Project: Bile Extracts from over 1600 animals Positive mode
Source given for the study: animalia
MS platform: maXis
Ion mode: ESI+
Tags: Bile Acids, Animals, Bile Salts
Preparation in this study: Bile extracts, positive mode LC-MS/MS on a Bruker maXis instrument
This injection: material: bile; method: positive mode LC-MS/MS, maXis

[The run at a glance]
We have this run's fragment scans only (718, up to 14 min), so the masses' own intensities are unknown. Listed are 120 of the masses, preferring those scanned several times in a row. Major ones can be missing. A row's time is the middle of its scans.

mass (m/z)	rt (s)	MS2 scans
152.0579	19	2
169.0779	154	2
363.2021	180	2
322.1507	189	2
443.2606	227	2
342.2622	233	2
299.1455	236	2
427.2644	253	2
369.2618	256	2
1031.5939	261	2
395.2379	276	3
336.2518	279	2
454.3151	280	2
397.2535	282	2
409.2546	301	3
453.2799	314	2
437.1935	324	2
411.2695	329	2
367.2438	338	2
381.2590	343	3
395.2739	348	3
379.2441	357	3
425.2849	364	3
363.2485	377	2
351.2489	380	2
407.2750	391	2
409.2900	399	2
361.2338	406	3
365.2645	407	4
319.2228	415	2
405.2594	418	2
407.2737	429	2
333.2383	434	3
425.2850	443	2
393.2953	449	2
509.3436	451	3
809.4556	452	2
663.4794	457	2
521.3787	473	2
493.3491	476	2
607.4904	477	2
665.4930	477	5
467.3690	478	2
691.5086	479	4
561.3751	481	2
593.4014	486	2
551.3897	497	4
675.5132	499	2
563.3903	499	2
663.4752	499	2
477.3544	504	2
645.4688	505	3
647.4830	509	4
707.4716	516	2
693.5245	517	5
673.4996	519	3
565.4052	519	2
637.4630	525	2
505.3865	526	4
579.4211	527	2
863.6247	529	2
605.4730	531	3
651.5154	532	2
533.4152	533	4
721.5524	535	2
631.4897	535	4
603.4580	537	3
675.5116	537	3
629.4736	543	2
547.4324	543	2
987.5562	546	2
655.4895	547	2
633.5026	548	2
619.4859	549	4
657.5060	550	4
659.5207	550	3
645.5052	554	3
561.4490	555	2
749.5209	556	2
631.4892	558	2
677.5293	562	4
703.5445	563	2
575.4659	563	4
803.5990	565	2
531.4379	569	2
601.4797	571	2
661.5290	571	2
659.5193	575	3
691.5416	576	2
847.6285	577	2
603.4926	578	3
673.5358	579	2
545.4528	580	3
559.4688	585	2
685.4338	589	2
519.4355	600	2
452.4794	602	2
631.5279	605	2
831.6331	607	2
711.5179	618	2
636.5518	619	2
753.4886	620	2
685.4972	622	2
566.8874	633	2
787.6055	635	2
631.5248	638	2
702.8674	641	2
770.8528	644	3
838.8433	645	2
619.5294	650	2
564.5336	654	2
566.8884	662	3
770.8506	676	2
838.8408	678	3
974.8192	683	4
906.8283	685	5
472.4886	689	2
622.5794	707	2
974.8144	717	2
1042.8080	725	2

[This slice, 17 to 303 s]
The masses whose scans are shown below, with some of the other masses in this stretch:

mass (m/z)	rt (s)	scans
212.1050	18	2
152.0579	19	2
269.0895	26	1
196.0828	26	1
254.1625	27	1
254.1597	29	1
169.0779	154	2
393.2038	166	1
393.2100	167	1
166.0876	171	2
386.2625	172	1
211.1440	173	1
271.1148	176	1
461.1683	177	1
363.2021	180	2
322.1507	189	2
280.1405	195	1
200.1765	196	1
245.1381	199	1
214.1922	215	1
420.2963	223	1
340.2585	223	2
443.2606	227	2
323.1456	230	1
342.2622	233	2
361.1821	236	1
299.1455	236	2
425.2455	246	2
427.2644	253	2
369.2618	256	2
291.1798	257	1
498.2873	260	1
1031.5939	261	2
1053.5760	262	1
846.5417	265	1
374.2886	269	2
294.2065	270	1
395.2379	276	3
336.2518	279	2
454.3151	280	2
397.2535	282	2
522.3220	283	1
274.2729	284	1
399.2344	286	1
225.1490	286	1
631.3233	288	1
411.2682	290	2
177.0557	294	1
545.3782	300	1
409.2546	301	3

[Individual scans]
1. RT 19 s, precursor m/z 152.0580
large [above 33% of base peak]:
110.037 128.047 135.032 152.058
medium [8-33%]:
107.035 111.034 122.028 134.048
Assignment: Mass differences fit NH3 to 135.032, H2O to 134.048. No confident formula. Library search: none.

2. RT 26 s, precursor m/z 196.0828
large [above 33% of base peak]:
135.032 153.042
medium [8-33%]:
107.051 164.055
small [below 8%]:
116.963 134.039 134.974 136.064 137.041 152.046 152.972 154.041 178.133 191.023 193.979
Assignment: Likely formula C7H9N5O2 ([M+H]+, ion C7H10N5O2+).
Annotated peaks: 152.046: C6H6N3O2+ (CH4N2 lost); 153.042: C5H5N4O2+ (C2H5N lost); 164.055: C6H6N5O+ (CH4O lost)

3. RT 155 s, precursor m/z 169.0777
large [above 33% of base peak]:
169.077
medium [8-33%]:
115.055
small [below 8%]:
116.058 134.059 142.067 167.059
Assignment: Mass differences fit HCN to 142.067. Small ions: 115.055 C9H7+. No confident formula. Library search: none.

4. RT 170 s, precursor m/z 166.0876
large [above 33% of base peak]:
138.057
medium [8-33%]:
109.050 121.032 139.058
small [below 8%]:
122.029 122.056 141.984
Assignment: Tentative composition C9H12NO2+. This scan alone may not settle the call. Some main peaks are unassigned, so the spectrum may be mixed.

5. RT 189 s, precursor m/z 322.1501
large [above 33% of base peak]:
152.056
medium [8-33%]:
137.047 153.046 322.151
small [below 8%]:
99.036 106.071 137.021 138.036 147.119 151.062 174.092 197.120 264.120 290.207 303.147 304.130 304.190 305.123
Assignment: Tentative composition C14H20N5O4+.
Annotated peaks: 152.056: C5H6N5O+; 174.092: C11H12NO+; 322.151: C14H20N5O4+ (precursor)

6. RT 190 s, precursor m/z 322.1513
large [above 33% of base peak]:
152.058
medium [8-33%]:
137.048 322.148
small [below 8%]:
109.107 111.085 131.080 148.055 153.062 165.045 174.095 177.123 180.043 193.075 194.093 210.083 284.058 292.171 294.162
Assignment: Likely formula C14H19N5O4 ([M+H]+, ion C14H20N5O4+). This scan alone may not settle the call.
Chance of each structure for C14H19N5O4 [M+H]+: O=C(O)CCCCCCCC(=O)Nc1nc2[nH]cnc2c(=O)[nH]1 (in silico) 0.19; none of these 0.81
Annotated peaks: 194.093: C9H12N3O2+; 322.148: C14H20N5O4+ (precursor)

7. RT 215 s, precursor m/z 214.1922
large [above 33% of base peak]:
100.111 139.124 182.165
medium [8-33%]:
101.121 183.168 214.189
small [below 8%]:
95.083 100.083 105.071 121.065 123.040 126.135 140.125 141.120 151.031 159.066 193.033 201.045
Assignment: Mass differences fit CH4O to 182.165. Small ions: 139.124 C8H15N2+, 100.111 C6H14N+. Ranked ion formulas (unconfirmed): C11H24N3O+, score 0.08. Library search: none.

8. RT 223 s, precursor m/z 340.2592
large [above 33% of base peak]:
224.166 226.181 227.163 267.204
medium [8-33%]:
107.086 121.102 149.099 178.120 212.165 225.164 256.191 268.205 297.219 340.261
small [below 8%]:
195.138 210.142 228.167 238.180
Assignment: Small ions: 121.102 C9H13+, 107.086 C8H11+. Ranked ion formulas (unconfirmed): C18H34N3O3+, score 0.31. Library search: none.

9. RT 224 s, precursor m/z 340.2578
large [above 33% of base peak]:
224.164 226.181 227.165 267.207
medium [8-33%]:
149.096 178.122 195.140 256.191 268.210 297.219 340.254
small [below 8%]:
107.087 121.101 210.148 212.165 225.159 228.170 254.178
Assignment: Small ions: 121.101 C9H13+. Ranked ion formulas (unconfirmed): C18H34N3O3+, score 0.28. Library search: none.

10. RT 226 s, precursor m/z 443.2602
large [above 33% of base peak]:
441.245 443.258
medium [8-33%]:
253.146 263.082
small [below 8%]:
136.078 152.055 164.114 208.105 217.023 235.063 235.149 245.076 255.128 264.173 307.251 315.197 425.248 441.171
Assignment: Mass differences fit H2O to 425.248. No confident formula. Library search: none.

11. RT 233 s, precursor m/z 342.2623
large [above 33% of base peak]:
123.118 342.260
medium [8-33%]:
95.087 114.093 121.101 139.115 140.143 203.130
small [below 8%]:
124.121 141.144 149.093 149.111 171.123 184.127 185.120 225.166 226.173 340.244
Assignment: Small ions: 140.143 C9H18N+, 123.118 C9H15+, 121.101 C9H13+. No confident formula. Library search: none.

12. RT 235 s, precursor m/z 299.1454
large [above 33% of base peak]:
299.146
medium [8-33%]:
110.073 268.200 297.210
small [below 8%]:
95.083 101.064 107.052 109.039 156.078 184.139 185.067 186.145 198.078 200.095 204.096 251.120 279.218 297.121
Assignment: The ion is C13H24NaO6+. This ion alone may not settle the call.

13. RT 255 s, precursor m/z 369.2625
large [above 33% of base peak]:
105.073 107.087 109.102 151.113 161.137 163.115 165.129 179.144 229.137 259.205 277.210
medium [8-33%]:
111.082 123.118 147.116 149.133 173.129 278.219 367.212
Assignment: Tentative composition C21H37O5+.

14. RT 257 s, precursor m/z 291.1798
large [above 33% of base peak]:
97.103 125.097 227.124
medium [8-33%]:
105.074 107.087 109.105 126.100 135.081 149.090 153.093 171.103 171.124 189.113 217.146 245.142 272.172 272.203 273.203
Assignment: Small ions: 125.097 C8H13O+. No confident formula. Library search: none.

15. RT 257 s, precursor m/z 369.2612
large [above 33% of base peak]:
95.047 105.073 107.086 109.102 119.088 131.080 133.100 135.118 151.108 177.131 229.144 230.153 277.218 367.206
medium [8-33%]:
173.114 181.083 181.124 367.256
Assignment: Tentative composition C21H37O5+. This scan alone may not settle the call.

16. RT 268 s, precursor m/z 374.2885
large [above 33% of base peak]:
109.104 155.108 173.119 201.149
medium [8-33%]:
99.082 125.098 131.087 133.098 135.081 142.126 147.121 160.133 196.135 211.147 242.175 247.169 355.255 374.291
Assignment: Small ions: 155.108 C9H15O2+. No confident formula. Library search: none.

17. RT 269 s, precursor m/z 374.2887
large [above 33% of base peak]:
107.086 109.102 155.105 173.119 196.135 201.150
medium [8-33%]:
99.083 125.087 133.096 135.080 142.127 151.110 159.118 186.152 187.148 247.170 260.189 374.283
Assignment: Ranked ion formulas (unconfirmed): C20H40NO5+, score 0.53. Assuming C20H40NO5+: fragment formulas: 201.150 C11H21O3+, 196.135 C11H18NO2+, 187.148 C14H19+, 155.105 C9H15O2+, 151.110 C10H15O+, 135.080 C9H11O+, 109.102 C8H13+, 107.086 C8H11+. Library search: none.

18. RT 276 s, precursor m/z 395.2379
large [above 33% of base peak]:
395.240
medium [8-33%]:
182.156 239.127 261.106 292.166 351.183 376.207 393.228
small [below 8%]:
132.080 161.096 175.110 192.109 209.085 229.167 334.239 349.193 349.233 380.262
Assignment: Mass differences fit CH2O2 to 349.233. No confident formula. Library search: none.

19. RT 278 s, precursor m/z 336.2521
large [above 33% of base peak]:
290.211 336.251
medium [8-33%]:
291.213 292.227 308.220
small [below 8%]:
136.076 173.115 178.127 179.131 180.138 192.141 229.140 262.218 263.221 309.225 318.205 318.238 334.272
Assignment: Tentative composition C20H34NO3+.
Annotated peaks: 136.076: C8H10NO+; 262.218: C17H28NO+ (C3H6O2 lost); 290.211: C18H28NO2+ (C2H6O lost); 292.227: C18H30NO2+ (C2H4O lost); 308.220: C18H30NO3+ (C2H4 lost); 336.251: C20H34NO3+ (precursor)

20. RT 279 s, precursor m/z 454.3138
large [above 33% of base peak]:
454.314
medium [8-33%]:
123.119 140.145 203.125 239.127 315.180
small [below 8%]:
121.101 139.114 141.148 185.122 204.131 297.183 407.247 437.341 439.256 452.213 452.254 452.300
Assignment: Tentative composition C25H44NO6+. This ion alone may not settle the call.

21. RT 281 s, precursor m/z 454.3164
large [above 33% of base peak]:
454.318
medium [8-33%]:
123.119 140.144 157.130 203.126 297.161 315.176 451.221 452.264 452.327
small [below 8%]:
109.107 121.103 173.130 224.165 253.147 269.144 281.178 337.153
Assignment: Tentative composition C25H44NO6+. This ion alone may not settle the call.

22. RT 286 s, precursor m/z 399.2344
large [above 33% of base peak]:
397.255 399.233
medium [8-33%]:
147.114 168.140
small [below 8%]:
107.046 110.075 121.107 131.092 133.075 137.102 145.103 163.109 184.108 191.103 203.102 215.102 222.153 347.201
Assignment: No confident formula. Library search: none.

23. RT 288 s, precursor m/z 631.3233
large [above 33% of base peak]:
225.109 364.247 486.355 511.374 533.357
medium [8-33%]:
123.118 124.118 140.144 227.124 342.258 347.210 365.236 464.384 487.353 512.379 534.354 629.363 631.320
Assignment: Small ions: 140.144 C9H18N+, 123.118 C9H15+. No confident formula. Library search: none.

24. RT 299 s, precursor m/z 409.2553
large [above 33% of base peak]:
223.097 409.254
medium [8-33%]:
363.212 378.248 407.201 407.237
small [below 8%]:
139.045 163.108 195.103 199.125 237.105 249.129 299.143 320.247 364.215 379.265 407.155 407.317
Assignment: Mass differences fit C2H6O to 363.212. No confident formula. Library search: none.

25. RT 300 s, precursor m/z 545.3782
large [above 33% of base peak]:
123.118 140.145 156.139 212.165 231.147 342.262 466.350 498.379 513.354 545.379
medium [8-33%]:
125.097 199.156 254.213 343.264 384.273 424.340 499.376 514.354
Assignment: Tentative composition C28H53N2O8+.
Annotated peaks: 125.097: C8H13O+; 140.145: C9H18N+; 156.139: C9H18NO+; 212.165: C12H22NO2+; 231.147: C14H19N2O+; 254.213: C15H28NO2+; 342.262: C19H36NO4+; 384.273: C21H38NO5+; 424.340: C25H46NO4+; 466.350: C27H48NO5+ (CH5NO3 lost); 499.376: C27H51N2O6+ (CH2O2 lost); 513.354: C27H49N2O7+ (CH4O lost); 545.379: C28H53N2O8+ (precursor)

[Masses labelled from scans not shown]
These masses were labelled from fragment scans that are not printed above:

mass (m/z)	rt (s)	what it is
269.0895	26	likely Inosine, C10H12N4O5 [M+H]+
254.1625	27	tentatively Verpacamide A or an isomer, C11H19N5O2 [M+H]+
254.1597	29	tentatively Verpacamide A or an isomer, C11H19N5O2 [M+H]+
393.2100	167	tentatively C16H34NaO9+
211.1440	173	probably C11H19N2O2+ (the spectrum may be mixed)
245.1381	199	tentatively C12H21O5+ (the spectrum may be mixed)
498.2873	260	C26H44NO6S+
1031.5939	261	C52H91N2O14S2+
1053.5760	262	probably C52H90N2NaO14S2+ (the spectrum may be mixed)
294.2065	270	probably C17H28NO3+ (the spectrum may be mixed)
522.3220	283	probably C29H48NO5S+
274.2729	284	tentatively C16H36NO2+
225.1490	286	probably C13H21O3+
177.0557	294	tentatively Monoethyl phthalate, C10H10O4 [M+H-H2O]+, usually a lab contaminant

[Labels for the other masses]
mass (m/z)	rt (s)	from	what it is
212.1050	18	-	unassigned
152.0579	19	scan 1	unassigned
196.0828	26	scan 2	probably C7H9N5O2 [M+H]+
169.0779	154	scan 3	unassigned
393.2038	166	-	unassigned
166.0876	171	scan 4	tentatively C9H12NO2+ (the spectrum may be mixed)
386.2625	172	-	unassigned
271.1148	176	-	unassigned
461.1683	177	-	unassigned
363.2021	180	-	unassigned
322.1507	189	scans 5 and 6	probably C14H19N5O4 [M+H]+
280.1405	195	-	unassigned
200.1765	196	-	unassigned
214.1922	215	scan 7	unassigned
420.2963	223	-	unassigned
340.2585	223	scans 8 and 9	unassigned
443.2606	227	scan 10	unassigned
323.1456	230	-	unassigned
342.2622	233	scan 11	unassigned
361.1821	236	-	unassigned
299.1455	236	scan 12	probably C13H24NaO6+
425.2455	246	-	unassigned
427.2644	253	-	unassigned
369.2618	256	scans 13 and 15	tentatively C21H37O5+
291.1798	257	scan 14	unassigned
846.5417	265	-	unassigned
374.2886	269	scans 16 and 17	unassigned
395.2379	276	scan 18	unassigned
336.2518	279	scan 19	tentatively C20H34NO3+
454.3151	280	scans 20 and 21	tentatively C25H44NO6+
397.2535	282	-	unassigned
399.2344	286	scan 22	unassigned
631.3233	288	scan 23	unassigned
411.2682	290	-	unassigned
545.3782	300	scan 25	tentatively C28H53N2O8+
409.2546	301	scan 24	unassigned